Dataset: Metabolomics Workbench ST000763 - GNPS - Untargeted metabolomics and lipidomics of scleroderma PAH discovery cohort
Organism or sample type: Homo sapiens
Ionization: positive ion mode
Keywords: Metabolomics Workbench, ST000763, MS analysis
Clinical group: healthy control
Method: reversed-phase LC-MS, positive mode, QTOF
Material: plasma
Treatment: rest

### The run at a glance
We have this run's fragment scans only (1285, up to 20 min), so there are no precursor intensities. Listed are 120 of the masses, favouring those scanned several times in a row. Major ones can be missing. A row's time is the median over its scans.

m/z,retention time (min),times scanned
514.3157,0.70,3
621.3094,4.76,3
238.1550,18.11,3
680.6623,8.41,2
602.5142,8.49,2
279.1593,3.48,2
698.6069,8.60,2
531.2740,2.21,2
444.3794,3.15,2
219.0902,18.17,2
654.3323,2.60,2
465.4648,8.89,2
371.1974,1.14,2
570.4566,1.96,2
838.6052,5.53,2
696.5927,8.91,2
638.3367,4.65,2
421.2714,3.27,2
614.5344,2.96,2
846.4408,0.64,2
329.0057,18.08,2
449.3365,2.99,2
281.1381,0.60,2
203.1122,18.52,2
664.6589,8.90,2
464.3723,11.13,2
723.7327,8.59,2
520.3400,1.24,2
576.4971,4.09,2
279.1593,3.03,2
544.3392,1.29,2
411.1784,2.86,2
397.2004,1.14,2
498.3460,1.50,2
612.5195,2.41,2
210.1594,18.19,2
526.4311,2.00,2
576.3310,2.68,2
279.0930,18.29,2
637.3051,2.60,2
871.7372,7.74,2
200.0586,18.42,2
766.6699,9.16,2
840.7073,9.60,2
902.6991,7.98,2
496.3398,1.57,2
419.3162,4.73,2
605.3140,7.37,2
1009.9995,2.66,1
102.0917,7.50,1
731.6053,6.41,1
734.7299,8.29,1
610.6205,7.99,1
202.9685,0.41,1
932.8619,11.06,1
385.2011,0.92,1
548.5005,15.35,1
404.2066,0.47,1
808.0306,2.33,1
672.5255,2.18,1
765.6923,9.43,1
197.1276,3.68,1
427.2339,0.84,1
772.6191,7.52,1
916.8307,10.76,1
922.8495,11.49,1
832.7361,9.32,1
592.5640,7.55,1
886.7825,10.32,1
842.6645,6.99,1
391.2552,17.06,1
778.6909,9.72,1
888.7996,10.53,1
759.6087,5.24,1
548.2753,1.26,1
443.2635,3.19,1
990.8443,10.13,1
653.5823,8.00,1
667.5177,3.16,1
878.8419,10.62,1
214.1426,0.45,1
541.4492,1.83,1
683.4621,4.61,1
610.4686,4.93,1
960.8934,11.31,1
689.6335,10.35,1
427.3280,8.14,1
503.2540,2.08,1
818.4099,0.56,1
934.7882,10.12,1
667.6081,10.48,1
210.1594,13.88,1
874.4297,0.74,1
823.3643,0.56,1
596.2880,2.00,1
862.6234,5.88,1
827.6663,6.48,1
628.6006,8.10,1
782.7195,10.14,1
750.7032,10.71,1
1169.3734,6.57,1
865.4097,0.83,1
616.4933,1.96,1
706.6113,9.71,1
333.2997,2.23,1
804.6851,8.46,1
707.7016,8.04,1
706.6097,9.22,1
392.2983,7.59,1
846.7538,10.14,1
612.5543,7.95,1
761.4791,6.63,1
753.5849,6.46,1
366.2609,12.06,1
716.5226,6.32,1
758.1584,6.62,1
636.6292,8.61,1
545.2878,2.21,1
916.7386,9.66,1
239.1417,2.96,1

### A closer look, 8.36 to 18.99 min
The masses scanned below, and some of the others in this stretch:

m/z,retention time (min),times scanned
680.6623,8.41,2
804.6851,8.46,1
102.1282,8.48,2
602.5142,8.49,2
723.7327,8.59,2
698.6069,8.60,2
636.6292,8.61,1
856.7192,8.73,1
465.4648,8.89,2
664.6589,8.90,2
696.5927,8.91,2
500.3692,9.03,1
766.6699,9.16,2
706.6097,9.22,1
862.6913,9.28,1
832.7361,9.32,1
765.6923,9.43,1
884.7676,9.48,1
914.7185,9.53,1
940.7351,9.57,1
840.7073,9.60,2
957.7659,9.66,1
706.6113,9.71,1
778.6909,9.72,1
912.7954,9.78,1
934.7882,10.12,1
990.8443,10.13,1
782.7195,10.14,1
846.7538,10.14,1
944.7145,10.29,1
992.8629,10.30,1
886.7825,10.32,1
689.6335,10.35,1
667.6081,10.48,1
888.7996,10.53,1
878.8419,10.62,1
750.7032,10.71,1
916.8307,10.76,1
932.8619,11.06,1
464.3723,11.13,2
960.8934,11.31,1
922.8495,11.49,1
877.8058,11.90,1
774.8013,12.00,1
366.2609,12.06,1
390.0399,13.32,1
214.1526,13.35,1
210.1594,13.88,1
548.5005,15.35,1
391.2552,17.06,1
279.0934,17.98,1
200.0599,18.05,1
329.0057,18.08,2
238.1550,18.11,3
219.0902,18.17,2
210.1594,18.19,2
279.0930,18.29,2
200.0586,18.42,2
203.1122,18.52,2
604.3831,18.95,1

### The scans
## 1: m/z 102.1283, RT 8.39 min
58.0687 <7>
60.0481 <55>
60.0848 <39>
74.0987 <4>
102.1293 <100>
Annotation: Best ion formula, uncertain: C6H16N+.

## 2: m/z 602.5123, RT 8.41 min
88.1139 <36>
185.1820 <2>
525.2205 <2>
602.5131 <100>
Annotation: Best ion formula, uncertain: C36H69NNaO4+. Another ion of the same compound would help confirm this.

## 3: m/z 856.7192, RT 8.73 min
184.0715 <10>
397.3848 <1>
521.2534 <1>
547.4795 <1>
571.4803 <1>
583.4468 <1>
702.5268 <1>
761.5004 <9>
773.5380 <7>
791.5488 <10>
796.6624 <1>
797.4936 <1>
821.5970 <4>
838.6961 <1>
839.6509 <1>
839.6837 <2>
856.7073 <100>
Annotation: Peaks explained: 796.6624 C47H91NO6P+, 397.3848 C29H49+. Best ion formula, uncertain: C50H99NO7P+.

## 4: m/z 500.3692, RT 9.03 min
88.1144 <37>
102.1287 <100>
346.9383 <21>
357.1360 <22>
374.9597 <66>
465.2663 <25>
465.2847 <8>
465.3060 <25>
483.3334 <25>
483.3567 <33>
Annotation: Best ion formula, uncertain: C29H51NNaO4+. Another ion of the same compound would help confirm this.

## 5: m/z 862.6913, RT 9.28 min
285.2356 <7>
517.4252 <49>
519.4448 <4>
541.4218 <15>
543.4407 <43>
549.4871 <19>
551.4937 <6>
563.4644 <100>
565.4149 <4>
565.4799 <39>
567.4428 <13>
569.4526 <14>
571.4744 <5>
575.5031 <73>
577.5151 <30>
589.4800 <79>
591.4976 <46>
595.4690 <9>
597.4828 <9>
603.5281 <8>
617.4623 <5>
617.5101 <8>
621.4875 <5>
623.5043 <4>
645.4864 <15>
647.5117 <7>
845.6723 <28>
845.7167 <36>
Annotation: Assigned ions: 575.5031 C37H67O4+, 517.4252 C33H57O4+. triacylglycerol; TG 52:9; C55H88O6; [M+NH4]+.

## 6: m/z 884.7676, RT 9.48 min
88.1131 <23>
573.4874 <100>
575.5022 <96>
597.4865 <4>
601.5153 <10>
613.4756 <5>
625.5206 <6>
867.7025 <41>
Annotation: Peaks explained: 625.5206 C41H69O4+, 575.5022 C37H67O4+, 573.4874 C37H65O4+. Ion formula C56H102NO6+; adduct and structure open.

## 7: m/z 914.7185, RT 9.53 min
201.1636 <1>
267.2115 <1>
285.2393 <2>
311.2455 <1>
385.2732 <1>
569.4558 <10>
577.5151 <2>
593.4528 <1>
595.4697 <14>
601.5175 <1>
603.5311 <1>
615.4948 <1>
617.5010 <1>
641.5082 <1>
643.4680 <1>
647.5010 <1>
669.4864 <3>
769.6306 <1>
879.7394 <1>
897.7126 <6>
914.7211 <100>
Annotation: Assigned product ions: 769.6306 C56H81O+, 669.4864 C45H65O4+, 601.5175 C39H69O4+, 569.4558 C37H61O4+. [M+NH4]+ of TG 56:11, C59H92O6 (rule-based lipid annotation). Only the total of carbons and double bonds is known.

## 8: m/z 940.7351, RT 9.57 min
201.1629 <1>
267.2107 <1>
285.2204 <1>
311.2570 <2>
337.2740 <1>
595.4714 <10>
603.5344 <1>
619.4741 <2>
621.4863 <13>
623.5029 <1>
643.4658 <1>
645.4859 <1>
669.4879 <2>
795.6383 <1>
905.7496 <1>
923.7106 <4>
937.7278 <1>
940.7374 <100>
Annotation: Assigned ions: 923.7106 C61H95O6+, 669.4879 C45H65O4+, 621.4863 C41H65O4+, 595.4714 C39H63O4+. Level 3: TG 58:12 | C61H94O6 | [M+NH4]+.

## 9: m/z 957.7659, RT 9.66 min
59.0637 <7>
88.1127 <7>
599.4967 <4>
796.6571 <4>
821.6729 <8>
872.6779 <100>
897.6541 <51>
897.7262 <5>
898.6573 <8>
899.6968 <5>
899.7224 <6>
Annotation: Ion formula C61H101N2O6+; adduct and structure open. Another ion of the same compound would help confirm this.

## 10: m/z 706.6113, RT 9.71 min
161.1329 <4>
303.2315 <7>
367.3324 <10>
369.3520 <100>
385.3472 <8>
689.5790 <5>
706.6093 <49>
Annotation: Lipid CE 20:4;O (C47H76O3, [M+NH4]+); chains and positions are not fixed.

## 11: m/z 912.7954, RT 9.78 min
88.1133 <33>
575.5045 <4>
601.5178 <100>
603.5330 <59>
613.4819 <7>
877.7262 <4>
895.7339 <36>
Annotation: Assigned product ions: 613.4819 C39H65O5+, 603.5330 C39H71O4+, 601.5178 C39H69O4+, 575.5045 C37H67O4+. Ion formula C58H106NO6+; adduct and structure open. Class: Glycerolipids.

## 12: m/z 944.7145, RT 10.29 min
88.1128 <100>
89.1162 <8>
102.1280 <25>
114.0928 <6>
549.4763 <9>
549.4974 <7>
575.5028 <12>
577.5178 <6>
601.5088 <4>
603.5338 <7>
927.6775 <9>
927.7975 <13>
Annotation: Fragments with one fitting formula: 102.1280 C6H16N+, 88.1128 C5H14N+.

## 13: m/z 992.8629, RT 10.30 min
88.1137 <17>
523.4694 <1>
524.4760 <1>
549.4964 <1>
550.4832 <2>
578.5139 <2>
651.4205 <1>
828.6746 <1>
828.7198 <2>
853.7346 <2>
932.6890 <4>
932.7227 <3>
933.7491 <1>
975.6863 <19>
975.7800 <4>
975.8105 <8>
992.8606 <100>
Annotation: Fragment formulas: 578.5139 C36H68NO4+, 550.4832 C34H64NO4+. Best ion formula, uncertain: C64H114NO6+.

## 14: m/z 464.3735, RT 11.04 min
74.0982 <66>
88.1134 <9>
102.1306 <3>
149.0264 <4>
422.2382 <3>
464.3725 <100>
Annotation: Best ion formula, uncertain: C28H50NO4+. A better scan would help confirm this.

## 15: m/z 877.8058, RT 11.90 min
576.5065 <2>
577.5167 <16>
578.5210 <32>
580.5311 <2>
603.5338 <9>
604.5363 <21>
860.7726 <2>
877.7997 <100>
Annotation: Best ion formula, uncertain: C55H106NO6+. The selected precursor is its M+1 isotope peak.

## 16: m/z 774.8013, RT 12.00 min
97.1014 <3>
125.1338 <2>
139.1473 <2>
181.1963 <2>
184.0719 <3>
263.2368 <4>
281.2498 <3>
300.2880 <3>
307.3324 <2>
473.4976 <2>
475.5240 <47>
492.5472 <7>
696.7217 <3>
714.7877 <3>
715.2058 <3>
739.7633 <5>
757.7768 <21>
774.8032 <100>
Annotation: Losses from the precursor: NH3 to 757.7768. Fragments with one fitting formula: 97.1014 C7H13+.

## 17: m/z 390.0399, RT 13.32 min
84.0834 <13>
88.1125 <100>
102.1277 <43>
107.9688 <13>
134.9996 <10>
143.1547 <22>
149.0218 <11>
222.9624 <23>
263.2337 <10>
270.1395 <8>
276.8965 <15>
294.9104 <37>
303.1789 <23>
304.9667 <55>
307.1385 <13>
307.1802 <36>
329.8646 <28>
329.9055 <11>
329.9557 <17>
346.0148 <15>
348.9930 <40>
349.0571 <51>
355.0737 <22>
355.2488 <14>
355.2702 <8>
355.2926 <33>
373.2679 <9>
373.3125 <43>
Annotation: Fragments with one fitting formula: 143.1547 C8H19N2+, 102.1277 C6H16N+, 88.1125 C5H14N+.

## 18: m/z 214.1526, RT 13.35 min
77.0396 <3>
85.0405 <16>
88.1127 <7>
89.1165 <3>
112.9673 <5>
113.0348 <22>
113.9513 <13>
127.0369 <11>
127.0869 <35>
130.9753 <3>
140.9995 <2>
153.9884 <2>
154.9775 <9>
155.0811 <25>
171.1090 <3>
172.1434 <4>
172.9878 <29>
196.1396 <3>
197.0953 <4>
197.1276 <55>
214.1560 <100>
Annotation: Losses from the precursor: NH3 to 197.1276. Fragments with one fitting formula: 88.1127 C5H14N+.

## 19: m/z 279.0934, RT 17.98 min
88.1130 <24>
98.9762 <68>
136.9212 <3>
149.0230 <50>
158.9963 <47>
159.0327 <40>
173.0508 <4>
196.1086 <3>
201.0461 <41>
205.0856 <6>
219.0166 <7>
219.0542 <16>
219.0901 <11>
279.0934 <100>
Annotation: Ion formula C18H16OP+; adduct and structure open. Some main peaks are unassigned, so the spectrum may be mixed.

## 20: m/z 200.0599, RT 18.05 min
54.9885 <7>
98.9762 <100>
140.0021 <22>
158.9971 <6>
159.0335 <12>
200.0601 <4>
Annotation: Reads as calcium adduct ion (CaC7H14NO3+).

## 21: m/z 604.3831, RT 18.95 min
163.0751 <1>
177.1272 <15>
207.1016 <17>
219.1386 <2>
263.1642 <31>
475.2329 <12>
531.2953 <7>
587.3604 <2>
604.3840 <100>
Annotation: Assigned product ions: 475.2329 C26H35O8+, 263.1642 C16H23O3+, 207.1016 C12H15O3+, 177.1272 C12H17O+. Ion formula C34H54NO8+; adduct and structure open. Class: Benzene and substituted derivatives.

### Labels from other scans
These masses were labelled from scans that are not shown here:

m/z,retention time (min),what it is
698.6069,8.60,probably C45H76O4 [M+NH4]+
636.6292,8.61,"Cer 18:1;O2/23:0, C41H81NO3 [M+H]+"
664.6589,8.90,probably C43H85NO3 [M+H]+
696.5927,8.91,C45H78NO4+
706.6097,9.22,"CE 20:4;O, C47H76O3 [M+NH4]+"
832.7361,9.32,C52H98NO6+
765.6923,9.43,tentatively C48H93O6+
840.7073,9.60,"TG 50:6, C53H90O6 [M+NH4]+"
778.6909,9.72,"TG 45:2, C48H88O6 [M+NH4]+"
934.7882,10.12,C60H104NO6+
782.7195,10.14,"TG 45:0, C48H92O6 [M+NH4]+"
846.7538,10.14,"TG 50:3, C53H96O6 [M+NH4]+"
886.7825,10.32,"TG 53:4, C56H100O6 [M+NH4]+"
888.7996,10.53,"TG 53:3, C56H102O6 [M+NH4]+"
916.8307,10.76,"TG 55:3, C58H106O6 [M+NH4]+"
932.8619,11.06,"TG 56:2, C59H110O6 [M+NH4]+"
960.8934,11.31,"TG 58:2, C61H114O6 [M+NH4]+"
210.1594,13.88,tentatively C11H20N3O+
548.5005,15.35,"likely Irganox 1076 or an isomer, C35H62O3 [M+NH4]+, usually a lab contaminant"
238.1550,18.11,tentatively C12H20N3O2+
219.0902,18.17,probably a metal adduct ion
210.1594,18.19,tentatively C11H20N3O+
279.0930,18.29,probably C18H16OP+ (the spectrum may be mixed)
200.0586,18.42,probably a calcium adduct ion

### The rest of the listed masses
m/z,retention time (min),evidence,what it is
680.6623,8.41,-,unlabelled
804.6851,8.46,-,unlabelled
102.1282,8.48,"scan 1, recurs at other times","tentatively C6H16N+ (perhaps background, or a peak's tail)"
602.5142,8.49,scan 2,tentatively C36H69NNaO4+
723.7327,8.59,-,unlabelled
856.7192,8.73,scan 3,tentatively C50H99NO7P+
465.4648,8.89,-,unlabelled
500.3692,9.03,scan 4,tentatively C29H51NNaO4+
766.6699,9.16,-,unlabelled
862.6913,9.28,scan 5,"TG 52:9, C55H88O6 [M+NH4]+"
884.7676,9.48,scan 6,C56H102NO6+
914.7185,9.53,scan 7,"TG 56:11, C59H92O6 [M+NH4]+"
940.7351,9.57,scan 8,"TG 58:12, C61H94O6 [M+NH4]+"
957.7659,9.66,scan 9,probably C61H101N2O6+
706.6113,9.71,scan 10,"CE 20:4;O, C47H76O3 [M+NH4]+"
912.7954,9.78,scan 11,C58H106NO6+
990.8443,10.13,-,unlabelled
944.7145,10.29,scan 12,unlabelled
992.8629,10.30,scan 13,tentatively C64H114NO6+
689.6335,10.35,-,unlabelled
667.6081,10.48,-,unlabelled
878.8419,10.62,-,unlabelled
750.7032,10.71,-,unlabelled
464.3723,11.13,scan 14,tentatively C28H50NO4+
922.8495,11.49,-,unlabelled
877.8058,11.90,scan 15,perhaps an isotope peak of C55H106NO6+
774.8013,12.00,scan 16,unlabelled
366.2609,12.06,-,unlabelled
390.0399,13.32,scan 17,unlabelled
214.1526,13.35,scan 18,unlabelled
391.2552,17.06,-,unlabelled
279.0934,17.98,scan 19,probably C18H16OP+ (the spectrum may be mixed)
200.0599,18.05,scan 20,probably a calcium adduct ion
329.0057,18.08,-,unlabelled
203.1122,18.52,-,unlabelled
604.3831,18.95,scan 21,C34H54NO8+